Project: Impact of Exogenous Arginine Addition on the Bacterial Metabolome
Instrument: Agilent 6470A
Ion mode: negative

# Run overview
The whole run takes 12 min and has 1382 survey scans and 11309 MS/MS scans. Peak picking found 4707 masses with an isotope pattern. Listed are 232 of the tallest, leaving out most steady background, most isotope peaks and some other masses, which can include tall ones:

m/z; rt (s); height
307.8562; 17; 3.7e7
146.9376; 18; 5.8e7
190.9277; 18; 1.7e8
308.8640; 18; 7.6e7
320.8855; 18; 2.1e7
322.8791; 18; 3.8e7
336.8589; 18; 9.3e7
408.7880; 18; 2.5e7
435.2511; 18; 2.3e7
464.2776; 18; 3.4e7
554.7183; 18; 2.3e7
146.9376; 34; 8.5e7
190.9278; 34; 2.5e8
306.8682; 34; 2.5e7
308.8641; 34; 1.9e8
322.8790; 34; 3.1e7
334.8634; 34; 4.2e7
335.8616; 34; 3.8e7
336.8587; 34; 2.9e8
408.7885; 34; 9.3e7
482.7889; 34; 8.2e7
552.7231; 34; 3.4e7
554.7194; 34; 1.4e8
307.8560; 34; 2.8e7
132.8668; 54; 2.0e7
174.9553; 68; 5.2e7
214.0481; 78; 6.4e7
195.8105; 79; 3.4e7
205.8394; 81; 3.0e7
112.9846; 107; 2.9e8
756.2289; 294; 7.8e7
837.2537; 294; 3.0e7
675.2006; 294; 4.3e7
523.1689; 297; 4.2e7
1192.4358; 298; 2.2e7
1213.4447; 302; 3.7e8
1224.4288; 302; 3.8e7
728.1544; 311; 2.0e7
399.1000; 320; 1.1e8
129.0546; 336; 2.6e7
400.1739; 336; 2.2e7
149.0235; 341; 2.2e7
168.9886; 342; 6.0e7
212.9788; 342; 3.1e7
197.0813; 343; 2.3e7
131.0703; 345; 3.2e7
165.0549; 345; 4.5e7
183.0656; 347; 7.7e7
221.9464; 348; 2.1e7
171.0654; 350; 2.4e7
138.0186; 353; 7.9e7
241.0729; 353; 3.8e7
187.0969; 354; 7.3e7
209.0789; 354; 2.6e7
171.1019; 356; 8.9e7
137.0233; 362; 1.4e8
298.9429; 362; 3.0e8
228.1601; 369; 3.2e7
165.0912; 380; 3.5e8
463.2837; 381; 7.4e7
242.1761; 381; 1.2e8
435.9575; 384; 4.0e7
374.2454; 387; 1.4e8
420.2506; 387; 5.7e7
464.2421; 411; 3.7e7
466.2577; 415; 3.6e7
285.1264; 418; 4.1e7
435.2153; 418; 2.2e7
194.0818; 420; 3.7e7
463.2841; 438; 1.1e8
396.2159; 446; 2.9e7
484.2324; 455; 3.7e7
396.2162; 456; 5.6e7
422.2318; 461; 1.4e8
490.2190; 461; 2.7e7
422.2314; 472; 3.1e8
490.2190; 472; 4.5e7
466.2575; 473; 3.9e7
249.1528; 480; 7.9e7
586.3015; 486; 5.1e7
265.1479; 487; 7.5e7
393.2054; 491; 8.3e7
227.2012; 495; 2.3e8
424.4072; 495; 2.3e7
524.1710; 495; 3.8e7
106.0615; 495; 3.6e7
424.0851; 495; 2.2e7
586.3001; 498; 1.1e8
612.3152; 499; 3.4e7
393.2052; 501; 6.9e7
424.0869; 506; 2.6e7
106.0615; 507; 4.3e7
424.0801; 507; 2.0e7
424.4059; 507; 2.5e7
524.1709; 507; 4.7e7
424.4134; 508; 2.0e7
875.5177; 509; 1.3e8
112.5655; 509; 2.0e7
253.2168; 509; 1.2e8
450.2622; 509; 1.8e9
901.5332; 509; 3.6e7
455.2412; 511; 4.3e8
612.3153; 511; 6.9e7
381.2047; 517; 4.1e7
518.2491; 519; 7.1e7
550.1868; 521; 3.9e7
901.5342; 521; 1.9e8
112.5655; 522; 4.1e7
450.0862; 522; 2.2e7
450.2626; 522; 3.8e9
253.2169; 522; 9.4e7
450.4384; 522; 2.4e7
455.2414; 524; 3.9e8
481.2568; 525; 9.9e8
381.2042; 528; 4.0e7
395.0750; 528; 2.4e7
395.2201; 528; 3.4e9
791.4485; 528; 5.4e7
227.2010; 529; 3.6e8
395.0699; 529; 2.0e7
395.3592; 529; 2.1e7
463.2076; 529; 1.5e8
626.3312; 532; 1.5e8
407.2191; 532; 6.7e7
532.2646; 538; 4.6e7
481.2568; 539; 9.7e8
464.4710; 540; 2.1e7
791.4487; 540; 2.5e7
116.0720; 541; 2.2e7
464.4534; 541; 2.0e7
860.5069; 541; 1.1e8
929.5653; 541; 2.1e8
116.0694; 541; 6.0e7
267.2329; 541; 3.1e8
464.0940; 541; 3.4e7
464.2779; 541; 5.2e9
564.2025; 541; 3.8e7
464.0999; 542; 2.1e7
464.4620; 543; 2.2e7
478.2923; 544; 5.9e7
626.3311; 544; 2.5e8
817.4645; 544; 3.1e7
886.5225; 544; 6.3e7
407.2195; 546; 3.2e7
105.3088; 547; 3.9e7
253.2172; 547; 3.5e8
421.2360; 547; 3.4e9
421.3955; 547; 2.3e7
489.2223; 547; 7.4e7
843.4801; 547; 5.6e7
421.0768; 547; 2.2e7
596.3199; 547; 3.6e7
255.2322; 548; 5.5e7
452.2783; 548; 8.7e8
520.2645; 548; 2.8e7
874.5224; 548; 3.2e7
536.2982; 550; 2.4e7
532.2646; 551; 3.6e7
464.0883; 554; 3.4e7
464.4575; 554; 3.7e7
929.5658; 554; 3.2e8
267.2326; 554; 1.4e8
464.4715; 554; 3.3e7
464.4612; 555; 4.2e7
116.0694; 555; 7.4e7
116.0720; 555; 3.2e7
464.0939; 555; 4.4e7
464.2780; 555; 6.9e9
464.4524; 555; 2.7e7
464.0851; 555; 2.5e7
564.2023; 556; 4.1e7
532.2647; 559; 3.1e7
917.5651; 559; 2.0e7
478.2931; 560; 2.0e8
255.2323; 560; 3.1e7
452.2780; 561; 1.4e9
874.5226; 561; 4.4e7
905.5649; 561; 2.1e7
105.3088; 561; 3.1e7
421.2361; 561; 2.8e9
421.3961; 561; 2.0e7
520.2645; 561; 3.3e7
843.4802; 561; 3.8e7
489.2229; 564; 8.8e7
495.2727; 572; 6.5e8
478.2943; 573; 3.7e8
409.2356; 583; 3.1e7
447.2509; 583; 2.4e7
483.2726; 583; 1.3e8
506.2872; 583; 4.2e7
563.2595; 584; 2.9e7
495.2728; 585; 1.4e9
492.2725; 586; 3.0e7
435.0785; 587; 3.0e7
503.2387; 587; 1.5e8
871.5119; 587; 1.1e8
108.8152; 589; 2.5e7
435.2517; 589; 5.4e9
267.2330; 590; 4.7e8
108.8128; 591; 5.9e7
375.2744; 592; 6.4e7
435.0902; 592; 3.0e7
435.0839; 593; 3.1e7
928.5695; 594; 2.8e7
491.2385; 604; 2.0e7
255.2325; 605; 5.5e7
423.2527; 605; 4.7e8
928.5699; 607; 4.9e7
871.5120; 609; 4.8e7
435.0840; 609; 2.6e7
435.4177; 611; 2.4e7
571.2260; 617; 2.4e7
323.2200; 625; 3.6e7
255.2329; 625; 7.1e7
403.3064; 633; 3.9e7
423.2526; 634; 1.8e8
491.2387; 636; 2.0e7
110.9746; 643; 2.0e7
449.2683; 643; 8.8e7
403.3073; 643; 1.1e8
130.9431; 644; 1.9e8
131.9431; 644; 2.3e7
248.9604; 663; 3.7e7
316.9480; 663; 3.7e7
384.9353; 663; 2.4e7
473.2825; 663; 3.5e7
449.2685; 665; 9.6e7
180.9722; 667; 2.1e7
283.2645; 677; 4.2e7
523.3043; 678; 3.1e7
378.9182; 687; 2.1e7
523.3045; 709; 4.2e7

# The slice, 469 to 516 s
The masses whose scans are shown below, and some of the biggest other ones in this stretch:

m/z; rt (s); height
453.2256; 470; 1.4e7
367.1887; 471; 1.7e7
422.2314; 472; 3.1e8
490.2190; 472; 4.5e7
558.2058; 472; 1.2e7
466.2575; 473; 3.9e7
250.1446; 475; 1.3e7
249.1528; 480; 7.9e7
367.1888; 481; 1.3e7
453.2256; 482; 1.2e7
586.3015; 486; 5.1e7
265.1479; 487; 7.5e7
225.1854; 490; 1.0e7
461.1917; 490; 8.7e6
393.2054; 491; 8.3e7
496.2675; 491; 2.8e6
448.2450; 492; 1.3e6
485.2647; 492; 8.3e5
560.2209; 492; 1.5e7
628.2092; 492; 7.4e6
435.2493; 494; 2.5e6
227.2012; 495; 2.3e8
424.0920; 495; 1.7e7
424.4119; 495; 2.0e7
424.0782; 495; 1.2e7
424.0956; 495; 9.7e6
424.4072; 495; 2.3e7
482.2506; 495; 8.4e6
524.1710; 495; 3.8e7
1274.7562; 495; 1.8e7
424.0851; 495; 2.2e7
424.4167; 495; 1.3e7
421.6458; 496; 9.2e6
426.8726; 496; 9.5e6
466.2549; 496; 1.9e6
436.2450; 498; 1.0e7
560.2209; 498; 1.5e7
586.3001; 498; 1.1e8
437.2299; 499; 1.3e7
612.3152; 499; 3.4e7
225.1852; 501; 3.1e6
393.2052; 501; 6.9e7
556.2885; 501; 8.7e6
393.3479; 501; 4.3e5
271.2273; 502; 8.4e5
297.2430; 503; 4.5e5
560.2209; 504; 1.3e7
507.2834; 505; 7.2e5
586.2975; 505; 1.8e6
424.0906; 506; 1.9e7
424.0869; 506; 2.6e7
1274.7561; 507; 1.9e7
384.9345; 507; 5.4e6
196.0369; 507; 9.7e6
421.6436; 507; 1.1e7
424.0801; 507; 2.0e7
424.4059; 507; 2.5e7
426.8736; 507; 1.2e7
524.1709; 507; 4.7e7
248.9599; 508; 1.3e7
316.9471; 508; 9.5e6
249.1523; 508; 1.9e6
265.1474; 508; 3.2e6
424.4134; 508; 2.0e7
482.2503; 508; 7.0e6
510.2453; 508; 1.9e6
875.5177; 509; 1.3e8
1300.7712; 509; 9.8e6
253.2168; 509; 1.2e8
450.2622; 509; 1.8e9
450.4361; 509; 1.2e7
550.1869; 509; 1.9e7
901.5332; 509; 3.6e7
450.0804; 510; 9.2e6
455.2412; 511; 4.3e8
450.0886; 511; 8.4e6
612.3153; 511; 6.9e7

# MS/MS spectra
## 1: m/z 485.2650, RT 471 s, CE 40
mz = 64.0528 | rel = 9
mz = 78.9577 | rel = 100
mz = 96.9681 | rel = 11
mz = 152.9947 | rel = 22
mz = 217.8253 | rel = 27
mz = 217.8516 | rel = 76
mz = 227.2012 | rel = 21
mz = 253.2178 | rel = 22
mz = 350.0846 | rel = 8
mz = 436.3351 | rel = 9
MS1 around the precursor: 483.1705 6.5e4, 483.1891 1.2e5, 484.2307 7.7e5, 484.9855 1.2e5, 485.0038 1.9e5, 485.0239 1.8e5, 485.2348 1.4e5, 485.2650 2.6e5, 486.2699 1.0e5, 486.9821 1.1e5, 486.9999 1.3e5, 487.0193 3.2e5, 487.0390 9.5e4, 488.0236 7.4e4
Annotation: Ion C23H43NaO7P-, likely [M+Na-2H]- of C23H45O7P; structure open. Likely class: Glycerophospholipids. Another ion of the same compound would help confirm this. The spectrum may be mixed.
Peaks:
  m/z 78.9577 O3P-
  m/z 96.9681 H2O4P-
  m/z 227.2012 C14H27O2-
  m/z 253.2178 C16H29O2-

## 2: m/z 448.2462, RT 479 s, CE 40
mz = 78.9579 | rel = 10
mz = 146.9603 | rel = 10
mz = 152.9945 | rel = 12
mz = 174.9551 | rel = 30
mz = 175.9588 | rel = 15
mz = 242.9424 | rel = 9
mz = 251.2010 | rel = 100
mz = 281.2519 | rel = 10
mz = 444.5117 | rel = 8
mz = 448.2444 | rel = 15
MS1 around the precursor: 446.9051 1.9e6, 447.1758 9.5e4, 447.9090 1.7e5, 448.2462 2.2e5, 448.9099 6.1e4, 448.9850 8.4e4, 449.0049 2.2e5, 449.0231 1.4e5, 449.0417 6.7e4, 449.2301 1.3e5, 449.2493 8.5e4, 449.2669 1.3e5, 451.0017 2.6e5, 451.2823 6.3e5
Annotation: Ion C21H39NO7P-, likely [M-H]- of C21H40NO7P; structure open. Likely class: Glycerophospholipids.
Peaks:
  m/z 78.9579 O3P-
  m/z 152.9945 C3H6O5P-
  m/z 251.2010 C16H27O2- (C5H12NO5P lost)
  m/z 448.2444 C21H39NO7P- precursor

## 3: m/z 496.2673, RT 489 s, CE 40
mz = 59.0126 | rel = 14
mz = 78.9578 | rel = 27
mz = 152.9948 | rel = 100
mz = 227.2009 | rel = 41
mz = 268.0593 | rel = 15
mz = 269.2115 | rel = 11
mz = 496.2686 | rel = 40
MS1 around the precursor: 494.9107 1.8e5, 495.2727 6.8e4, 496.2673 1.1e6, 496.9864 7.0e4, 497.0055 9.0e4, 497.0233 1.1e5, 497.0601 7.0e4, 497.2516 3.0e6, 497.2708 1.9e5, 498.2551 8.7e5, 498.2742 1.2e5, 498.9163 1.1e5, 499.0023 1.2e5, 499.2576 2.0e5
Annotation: Composition C22H43NO9P-; not identified further. Likely class: Glycerophospholipids.
Peaks:
  m/z 59.0126 C2H3O2-
  m/z 78.9578 O3P-
  m/z 152.9948 C3H6O5P-
  m/z 227.2009 C14H27O2-
  m/z 269.2115 C16H29O3-
  m/z 496.2686 C22H43NO9P- precursor

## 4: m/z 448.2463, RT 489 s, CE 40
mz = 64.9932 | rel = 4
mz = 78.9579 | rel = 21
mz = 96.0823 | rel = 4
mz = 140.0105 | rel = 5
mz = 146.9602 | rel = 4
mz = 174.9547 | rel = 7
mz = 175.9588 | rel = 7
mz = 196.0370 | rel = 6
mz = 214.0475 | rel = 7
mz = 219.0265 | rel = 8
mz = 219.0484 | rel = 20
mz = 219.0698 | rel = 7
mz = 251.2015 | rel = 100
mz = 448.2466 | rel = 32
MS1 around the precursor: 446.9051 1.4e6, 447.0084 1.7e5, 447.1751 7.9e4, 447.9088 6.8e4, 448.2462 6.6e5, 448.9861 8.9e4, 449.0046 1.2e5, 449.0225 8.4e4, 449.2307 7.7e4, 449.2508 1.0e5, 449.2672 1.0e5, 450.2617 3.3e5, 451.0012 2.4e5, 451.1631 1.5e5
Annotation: [M-H]- of LPE 16:2, C21H40NO7P (rule-based lipid annotation).
Peaks:
  m/z 78.9579 O3P-
  m/z 140.0105 C2H7NO4P-
  m/z 196.0370 C5H11NO5P-
  m/z 214.0475 C5H13NO6P-
  m/z 251.2015 C16H27O2- (C5H12NO5P lost)
  m/z 448.2466 C21H39NO7P- precursor

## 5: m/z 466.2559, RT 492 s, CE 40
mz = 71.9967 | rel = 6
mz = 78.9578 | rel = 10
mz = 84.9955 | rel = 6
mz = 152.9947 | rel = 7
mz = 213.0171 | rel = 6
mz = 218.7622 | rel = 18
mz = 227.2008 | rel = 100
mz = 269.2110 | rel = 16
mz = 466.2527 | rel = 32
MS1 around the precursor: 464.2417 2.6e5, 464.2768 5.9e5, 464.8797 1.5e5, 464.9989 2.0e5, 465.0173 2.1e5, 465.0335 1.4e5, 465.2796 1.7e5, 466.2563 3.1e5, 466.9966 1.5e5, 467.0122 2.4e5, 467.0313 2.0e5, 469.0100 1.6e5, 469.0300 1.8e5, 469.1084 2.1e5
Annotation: Ion C21H41NO8P-, likely [M-H]- of C21H42NO8P; structure open.
Peaks:
  m/z 78.9578 O3P-
  m/z 152.9947 C3H6O5P-
  m/z 227.2008 C14H27O2-
  m/z 269.2110 C16H29O3- (C5H12NO5P lost)
  m/z 466.2527 C21H41NO8P- precursor

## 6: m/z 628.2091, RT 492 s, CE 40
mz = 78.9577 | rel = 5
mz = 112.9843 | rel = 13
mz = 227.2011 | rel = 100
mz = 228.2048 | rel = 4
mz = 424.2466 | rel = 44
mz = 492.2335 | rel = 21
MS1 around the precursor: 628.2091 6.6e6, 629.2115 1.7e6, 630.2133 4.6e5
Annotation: Ion C28H32FN7O7P-; neutral C28H33FN7O7P, RDBE 16; structure open.
Peaks:
  m/z 78.9577 O3P-

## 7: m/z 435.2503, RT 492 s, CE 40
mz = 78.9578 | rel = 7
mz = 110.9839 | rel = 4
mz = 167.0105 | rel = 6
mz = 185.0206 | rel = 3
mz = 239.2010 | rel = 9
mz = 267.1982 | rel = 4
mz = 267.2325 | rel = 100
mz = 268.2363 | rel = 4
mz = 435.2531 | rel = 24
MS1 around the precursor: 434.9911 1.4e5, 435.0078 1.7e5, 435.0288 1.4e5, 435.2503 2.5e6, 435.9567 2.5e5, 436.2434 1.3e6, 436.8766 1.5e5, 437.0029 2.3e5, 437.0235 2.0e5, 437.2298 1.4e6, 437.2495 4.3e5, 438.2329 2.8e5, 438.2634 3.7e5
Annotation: [M-H]- of LPA 18:1, C21H41O7P.
Peaks:
  m/z 78.9578 O3P-
  m/z 167.0105 C4H8O5P-
  m/z 239.2010 C15H27O2- (C6H13O5P lost)
  m/z 267.2325 C17H31O2- (C4H9O5P lost)
  m/z 435.2531 C21H40O7P- precursor

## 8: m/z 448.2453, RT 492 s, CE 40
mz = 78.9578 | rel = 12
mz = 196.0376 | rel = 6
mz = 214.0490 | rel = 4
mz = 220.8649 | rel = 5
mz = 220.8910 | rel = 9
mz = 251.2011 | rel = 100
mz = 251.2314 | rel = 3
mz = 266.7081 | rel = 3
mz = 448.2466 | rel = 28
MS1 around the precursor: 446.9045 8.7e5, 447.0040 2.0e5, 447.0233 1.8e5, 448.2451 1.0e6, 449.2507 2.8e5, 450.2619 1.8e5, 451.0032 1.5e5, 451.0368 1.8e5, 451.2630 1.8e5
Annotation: Level 3: LPE 16:2 | C21H40NO7P | [M-H]-. The chain is known only by its carbons and double bonds.
Peaks:
  m/z 78.9578 O3P-
  m/z 196.0376 C5H11NO5P-
  m/z 251.2011 C16H27O2- (C5H12NO5P lost)
  m/z 448.2466 C21H39NO7P- precursor

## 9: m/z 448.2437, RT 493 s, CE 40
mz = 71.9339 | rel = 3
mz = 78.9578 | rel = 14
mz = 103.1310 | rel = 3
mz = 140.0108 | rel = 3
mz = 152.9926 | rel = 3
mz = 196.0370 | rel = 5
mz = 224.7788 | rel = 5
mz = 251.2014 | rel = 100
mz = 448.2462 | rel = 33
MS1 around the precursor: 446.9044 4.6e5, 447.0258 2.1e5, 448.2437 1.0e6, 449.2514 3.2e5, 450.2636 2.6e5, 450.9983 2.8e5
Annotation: [M-H]- of LPE 16:2, C21H40NO7P (rule-based lipid annotation). The chain is known only by its carbons and double bonds.
Peaks:
  m/z 78.9578 O3P-
  m/z 196.0370 C5H11NO5P-
  m/z 251.2014 C16H27O2- (C5H12NO5P lost)
  m/z 448.2462 C21H39NO7P- precursor

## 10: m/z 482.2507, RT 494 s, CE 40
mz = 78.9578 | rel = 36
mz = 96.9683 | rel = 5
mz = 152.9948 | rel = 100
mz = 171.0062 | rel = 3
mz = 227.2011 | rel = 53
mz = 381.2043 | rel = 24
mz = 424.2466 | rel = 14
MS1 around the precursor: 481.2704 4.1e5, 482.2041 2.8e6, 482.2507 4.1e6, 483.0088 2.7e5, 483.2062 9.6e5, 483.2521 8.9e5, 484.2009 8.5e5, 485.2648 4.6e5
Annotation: Ion formula probably C21H41NO9P-.
Peaks:
  m/z 78.9578 O3P-
  m/z 96.9683 H2O4P-
  m/z 152.9948 C3H6O5P-
  m/z 227.2011 C14H27O2-
  m/z 381.2043 C17H34O7P- (C4H7NO2 lost)
  m/z 424.2466 C19H39NO7P- (C2H2O2 lost)

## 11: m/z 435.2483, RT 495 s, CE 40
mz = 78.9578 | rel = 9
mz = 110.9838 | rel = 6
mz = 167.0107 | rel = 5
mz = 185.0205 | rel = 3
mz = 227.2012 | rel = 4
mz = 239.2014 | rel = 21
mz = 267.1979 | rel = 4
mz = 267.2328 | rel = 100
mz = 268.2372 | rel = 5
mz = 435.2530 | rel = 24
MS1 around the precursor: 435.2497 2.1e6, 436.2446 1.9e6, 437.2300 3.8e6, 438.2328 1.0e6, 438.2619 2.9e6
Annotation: [M-H]- of LPA 18:1, C21H41O7P.
Peaks:
  m/z 78.9578 O3P-
  m/z 110.9838 CH4O4P-
  m/z 167.0107 C4H8O5P-
  m/z 239.2014 C15H27O2- (C6H13O5P lost)
  m/z 267.2328 C17H31O2- (C4H9O5P lost)
  m/z 435.2530 C21H40O7P- precursor

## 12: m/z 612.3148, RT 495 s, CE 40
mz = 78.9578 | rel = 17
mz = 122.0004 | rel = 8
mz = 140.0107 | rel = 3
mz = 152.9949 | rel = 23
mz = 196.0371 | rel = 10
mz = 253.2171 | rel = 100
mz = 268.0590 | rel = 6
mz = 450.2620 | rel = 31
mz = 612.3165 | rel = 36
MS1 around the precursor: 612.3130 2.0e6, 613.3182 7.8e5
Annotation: Ion C27H51NO12P-, likely [M-H]- of C27H52NO12P; structure open.
Chance of each structure for C27H52NO12P [M-H]-:
  18% CCCCCCC=CCCCCCCCC(=O)OCC(O)COP(=O)(O)OCCNCC1(O)OCC(O)C(O)C1O (in silico)
  3% CCCCCCC=CCCCCCCCC(=O)OC(COC1OC(CO)C(O)C(O)C1O)COP(=O)(O)OCCN (in silico)
  79% something else
Peaks:
  m/z 78.9578 O3P-
  m/z 122.0004 C2H5NO3P-
  m/z 152.9949 C3H6O5P-
  m/z 196.0371 C5H11NO5P-
  m/z 253.2171 C16H29O2-
  m/z 450.2620 C21H41NO7P- (C6H10O5 lost)
  m/z 612.3165 C27H51NO12P- precursor

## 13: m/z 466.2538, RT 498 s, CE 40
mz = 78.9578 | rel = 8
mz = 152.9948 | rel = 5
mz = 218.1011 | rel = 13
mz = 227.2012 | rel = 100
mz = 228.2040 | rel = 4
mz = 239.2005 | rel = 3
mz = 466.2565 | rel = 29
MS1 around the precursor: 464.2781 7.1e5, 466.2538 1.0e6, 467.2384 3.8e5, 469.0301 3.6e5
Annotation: Ion C21H41NO8P-, likely [M-H]- of C21H42NO8P; structure open. Likely class: Glycerophospholipids.
Peaks:
  m/z 78.9578 O3P-
  m/z 152.9948 C3H6O5P-
  m/z 218.1011 C9H16NO5-
  m/z 227.2012 C14H27O2-
  m/z 466.2565 C21H41NO8P- precursor

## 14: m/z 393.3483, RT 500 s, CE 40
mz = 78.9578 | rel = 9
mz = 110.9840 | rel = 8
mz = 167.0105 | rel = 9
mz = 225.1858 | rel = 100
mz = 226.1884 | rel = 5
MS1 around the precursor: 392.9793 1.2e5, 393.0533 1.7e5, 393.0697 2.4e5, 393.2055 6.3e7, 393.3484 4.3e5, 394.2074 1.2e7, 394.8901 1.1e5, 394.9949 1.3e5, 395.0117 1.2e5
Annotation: Formula candidates: C24H45N2O2- 0.48. The spectrum may be mixed.

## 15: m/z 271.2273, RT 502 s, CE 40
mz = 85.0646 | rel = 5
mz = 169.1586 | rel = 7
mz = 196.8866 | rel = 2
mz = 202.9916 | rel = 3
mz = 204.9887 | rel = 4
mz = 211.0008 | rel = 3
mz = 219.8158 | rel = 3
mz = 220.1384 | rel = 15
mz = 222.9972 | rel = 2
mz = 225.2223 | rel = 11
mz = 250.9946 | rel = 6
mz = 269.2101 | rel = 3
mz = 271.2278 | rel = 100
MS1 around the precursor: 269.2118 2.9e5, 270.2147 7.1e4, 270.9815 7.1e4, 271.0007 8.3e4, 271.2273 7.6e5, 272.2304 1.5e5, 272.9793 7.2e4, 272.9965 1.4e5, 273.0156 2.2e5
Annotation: Composition C16H31O3-; not identified further.

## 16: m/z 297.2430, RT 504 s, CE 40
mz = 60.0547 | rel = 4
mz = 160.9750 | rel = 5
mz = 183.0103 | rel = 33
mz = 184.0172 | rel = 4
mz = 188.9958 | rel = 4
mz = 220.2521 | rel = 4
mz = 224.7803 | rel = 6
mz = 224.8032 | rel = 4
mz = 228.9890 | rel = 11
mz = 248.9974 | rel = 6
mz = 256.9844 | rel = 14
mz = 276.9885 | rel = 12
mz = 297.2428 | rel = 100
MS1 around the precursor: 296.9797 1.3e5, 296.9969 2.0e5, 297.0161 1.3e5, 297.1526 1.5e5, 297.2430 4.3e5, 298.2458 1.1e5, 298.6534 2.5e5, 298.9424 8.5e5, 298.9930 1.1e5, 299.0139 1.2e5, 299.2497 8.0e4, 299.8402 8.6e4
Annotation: Ion formula probably C18H33O3-. The call may need more than this one scan. The spectrum may be mixed.

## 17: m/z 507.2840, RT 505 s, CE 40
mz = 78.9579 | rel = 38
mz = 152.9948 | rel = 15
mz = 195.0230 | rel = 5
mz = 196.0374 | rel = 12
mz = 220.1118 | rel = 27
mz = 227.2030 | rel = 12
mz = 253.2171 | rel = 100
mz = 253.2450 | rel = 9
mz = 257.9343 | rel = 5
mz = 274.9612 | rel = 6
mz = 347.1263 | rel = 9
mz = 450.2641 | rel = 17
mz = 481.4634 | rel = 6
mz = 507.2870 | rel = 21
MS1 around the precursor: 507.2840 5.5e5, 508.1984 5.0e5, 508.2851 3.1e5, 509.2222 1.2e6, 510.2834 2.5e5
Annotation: Ion formula probably C23H44N2O8P-.
Chance of each structure for C23H45N2O8P [M-H]-:
  5% CCCCCCC=CCCCCCCCC(=O)OCC(COP(=O)(O)OCCN)OC(=O)CN (in silico)
  4% CCCCCCC=CCCCCCCCC(=O)OC(COC(=O)NC)COP(=O)(O)OCCN (in silico)
  4% CCCCCCC=CCCCCCCCC(=O)OCC(COP(=O)(O)OCCN)OC(=O)NC (in silico)
  87% something else
Peaks:
  m/z 78.9579 O3P-
  m/z 152.9948 C3H6O5P-
  m/z 196.0374 C5H11NO5P-
  m/z 220.1118 C16H14N-
  m/z 253.2171 C16H29O2-
  m/z 347.1263 C15H24O7P- (C8H20N2O lost)
  m/z 450.2641 C21H41NO7P- (C2H3NO lost)
  m/z 507.2870 C23H44N2O8P- precursor

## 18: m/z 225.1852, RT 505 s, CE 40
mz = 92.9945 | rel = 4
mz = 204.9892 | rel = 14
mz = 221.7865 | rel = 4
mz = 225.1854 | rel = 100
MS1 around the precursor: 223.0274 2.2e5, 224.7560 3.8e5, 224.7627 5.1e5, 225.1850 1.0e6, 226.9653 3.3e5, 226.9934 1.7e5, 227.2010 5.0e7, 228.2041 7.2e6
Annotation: Ion formula probably C14H25O2-. A better scan would help confirm this.

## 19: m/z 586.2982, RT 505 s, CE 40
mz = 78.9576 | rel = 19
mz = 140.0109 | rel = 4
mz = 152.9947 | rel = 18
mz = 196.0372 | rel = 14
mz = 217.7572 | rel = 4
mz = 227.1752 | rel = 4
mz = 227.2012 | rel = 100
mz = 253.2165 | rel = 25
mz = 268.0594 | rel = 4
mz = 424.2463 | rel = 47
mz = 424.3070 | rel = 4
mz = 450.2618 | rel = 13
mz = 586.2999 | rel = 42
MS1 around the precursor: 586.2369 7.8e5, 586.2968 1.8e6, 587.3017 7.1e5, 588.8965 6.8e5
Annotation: Ion formula probably C25H49NO12P-.
Chance of each structure for C25H50NO12P [M-H]-:
  10% CCCCCCCCCCCCCC(=O)OCC(O)COP(=O)(O)OCCNCC1(O)OCC(O)C(O)C1O (in silico)
  90% something else
Peaks:
  m/z 78.9576 O3P-
  m/z 140.0109 C2H7NO4P-
  m/z 152.9947 C3H6O5P-
  m/z 196.0372 C5H11NO5P-
  m/z 227.2012 C14H27O2-
  m/z 253.2165 C16H29O2-
  m/z 424.2463 C19H39NO7P- (C6H10O5 lost)
  m/z 450.2618 C21H41NO7P- (C4H8O5 lost)
  m/z 586.2999 C25H49NO12P- precursor

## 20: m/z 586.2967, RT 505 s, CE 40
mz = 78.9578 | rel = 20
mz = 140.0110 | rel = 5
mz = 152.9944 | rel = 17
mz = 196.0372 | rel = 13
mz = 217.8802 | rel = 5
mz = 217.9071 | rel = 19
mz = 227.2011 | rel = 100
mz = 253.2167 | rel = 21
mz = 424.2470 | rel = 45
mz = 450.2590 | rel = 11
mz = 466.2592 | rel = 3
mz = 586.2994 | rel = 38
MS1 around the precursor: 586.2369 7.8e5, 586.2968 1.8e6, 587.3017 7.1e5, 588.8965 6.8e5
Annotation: Ion formula probably C25H49NO12P-.
Chance of each structure for C25H50NO12P [M-H]-:
  10% CCCCCCCCCCCCCC(=O)OCC(O)COP(=O)(O)OCCNCC1(O)OCC(O)C(O)C1O (in silico)
  90% something else
Peaks:
  m/z 78.9578 O3P-
  m/z 140.0110 C2H7NO4P-
  m/z 152.9944 C3H6O5P-
  m/z 196.0372 C5H11NO5P-
  m/z 227.2011 C14H27O2-
  m/z 253.2167 C16H29O2-
  m/z 424.2470 C19H39NO7P- (C6H10O5 lost)
  m/z 450.2590 C21H41NO7P- (C4H8O5 lost)
  m/z 586.2994 C25H49NO12P- precursor

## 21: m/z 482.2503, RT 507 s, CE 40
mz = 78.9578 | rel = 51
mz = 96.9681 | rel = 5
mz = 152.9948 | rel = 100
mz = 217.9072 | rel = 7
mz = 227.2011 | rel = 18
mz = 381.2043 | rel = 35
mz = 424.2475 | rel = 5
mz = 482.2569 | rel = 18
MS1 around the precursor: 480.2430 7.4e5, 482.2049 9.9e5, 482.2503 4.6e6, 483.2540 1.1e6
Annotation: Ion C21H41NO9P-, likely [M-H]- of C21H42NO9P; structure open.
Chance of each structure for C21H42NO9P [M-H]-:
  12% CCCCCCCCCCCCCC(=O)OCC(O)COP(=O)(O)OCCNCC(=O)O (in silico)
  4% CCCCCCCCCCCCCC(=O)OCC(O)COP(=O)(O)OC(C)C(N)C(=O)O
  84% something else
Peaks:
  m/z 78.9578 O3P-
  m/z 96.9681 H2O4P-
  m/z 152.9948 C3H6O5P-
  m/z 227.2011 C14H27O2-
  m/z 381.2043 C17H34O7P- (C4H7NO2 lost)
  m/z 424.2475 C19H39NO7P- (C2H2O2 lost)

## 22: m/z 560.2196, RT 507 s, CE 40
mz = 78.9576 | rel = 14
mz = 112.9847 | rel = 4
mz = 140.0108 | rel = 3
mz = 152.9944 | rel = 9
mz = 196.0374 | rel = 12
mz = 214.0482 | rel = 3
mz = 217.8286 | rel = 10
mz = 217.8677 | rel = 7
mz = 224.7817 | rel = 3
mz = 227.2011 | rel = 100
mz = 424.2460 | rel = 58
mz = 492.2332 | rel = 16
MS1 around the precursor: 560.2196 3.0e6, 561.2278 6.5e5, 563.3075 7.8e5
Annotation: Formula candidates: C32H35NO6P- 0.14.

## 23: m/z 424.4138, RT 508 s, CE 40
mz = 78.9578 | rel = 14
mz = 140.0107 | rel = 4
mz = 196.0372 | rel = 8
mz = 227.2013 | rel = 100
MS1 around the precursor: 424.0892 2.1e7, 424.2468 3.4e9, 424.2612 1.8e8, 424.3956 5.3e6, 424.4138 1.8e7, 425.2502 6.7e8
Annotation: Formula candidates: C27H54NO2- 0.62. The first would be C27H55NO2 as [M-H]-. The spectrum may be mixed.

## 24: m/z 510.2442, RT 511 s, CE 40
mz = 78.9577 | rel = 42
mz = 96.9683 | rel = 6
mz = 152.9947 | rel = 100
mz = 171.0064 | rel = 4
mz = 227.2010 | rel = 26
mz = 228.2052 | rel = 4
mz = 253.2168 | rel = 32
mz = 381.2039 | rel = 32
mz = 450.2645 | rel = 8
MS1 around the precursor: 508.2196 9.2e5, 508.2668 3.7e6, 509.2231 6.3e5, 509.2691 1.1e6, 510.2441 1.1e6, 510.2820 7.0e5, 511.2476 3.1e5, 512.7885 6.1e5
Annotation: Tentatively CCCCCCCCCCCCCC(=O)OCC(O)COP(=O)(O)OCC(NC(C)=O)C(=O)O or a related isomer (C22H42NO10P, [M-H]-).
Peaks:
  m/z 78.9577 O3P-
  m/z 96.9683 H2O4P-
  m/z 152.9947 C3H6O5P-
  m/z 227.2010 C14H27O2-
  m/z 253.2168 C16H29O2-
  m/z 381.2039 C17H34O7P- (C5H7NO3 lost)

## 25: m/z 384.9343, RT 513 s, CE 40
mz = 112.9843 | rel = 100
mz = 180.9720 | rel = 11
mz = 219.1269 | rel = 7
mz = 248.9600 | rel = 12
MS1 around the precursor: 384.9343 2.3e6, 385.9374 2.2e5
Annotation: Reads as salt cluster ion (C6O6F9Na2-).

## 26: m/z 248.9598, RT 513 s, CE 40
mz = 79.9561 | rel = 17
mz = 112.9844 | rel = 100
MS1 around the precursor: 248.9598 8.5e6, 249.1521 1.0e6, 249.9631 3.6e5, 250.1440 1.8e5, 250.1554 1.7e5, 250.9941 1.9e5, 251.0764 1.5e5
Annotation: Composition C10H2O6P-; not identified further. Possibly formed in the source. Some main peaks are unassigned, so the spectrum may be mixed.

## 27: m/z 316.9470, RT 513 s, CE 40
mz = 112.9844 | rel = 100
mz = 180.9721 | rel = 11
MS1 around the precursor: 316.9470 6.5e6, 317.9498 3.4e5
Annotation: Ion formula probably C13H2O8P-. Possibly formed in the source. Some main peaks are unassigned, so the spectrum may be mixed.

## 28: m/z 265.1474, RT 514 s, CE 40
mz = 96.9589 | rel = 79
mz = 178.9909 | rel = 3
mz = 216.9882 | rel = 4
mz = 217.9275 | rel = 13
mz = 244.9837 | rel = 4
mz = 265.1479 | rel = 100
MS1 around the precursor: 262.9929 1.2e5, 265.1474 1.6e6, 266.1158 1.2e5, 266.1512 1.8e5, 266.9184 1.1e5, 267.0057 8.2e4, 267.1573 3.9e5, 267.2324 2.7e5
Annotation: [M-H]- of C12H26O4S; probably Dodecyl sulfate, CCCCCCCCCCCCOS(=O)(=O)O or a near isomer.
Peaks:
  m/z 96.9589 HO4S- (C12H24 lost)
  m/z 265.1479 C12H25O4S- precursor

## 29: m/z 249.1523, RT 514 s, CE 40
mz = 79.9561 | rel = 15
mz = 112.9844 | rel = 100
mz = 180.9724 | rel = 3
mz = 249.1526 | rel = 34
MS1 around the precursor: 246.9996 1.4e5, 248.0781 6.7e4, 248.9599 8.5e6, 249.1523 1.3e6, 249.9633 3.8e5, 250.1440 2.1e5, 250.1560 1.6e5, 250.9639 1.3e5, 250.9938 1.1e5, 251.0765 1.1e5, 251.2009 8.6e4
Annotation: Composition C12H25O3S-; not identified further. Some main peaks are unassigned, so the spectrum may be mixed. The spectrum may be mixed.

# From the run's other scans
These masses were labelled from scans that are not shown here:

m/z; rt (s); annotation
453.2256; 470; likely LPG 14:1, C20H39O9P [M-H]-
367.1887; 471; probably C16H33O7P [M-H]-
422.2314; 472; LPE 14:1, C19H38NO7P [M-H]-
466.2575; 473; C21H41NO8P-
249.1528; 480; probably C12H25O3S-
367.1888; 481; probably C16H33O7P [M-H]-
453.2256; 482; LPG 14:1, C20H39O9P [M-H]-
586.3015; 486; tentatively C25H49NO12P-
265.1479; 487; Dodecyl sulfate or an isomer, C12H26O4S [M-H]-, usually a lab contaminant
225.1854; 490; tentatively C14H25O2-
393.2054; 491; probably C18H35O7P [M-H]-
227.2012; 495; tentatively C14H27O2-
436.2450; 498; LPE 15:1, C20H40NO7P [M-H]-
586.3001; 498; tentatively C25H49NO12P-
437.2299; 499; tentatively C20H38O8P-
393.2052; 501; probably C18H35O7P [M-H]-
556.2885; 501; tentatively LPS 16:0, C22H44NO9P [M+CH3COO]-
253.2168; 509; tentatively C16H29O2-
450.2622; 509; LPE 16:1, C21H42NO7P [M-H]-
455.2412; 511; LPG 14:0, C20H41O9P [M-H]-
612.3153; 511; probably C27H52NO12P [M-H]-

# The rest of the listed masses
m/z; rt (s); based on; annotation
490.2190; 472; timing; probably [M-H+HCOONa]- of the molecule that gives 422.2314 (LPE 14:1)
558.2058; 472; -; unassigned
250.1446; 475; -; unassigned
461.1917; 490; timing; probably [M-H+HCOONa]- of the molecule that gives 393.2054 (C18H35O7P)
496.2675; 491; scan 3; C22H43NO9P-
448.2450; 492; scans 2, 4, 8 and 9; LPE 16:2, C21H40NO7P [M-H]-
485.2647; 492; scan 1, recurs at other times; probably C23H45O7P [M+Na-2H]- (the spectrum may be mixed) (perhaps background, or a peak's tail)
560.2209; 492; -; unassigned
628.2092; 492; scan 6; C28H32FN7O7P-
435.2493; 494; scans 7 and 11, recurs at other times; LPA 18:1, C21H41O7P [M-H]- (perhaps background, or a peak's tail)
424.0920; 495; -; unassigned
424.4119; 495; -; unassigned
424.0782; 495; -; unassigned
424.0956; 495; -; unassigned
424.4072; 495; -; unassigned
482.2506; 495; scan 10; tentatively C21H41NO9P-
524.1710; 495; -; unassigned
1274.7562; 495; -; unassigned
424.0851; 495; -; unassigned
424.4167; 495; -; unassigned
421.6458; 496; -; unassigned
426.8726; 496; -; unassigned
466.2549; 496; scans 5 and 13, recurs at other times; probably C21H42NO8P [M-H]- (perhaps background, or a peak's tail)
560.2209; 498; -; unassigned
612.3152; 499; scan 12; probably C27H52NO12P [M-H]-
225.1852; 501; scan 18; tentatively C14H25O2-
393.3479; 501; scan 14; unassigned
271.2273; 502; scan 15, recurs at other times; probably C16H31O3- (perhaps background, or a peak's tail)
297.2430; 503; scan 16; tentatively C18H33O3- (the spectrum may be mixed)
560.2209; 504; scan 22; unassigned
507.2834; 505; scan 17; tentatively C23H44N2O8P-
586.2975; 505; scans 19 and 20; tentatively C25H49NO12P-
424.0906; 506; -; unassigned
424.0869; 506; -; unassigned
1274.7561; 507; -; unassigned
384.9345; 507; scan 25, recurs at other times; probably a salt cluster ion (perhaps background, or a peak's tail)
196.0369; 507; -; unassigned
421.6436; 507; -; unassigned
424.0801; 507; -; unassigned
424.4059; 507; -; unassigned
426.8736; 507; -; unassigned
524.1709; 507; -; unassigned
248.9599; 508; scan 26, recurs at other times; probably C10H2O6P- (the spectrum may be mixed) (perhaps background, or a peak's tail)
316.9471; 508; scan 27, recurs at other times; tentatively C13H2O8P- (the spectrum may be mixed) (perhaps background, or a peak's tail)
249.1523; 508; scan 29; probably C12H25O3S- (the spectrum may be mixed)
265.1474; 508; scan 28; likely Dodecyl sulfate or an isomer, C12H26O4S [M-H]-, usually a lab contaminant
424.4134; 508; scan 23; unassigned
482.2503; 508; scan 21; probably C21H42NO9P [M-H]-
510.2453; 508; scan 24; tentatively CCCCCCCCCCCCCC(=O)OCC(O)COP(=O)(O)OCC(NC(C)=O)C(=O)O or an isomer, C22H42NO10P [M-H]-
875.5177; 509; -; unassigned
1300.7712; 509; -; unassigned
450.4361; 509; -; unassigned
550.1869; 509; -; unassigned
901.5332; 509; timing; probably [2M-H]- of the molecule that gives 450.2622 (LPE 16:1)
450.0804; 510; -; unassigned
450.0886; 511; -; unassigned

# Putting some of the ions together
- At 472 s, 2 masses probably come from one molecule, LPE 14:1 (C19H38NO7P): 422.2314 [M-H]- and 490.2190 [M-H+HCOONa]-.
- At 491 s, 2 masses probably come from one molecule, C18H35O7P: 393.2054 [M-H]- and 461.1917 [M-H+HCOONa]-.
- At 509 s, 2 masses probably come from one molecule, LPE 16:1 (C21H42NO7P): 450.2622 [M-H]- and 901.5332 [2M-H]-.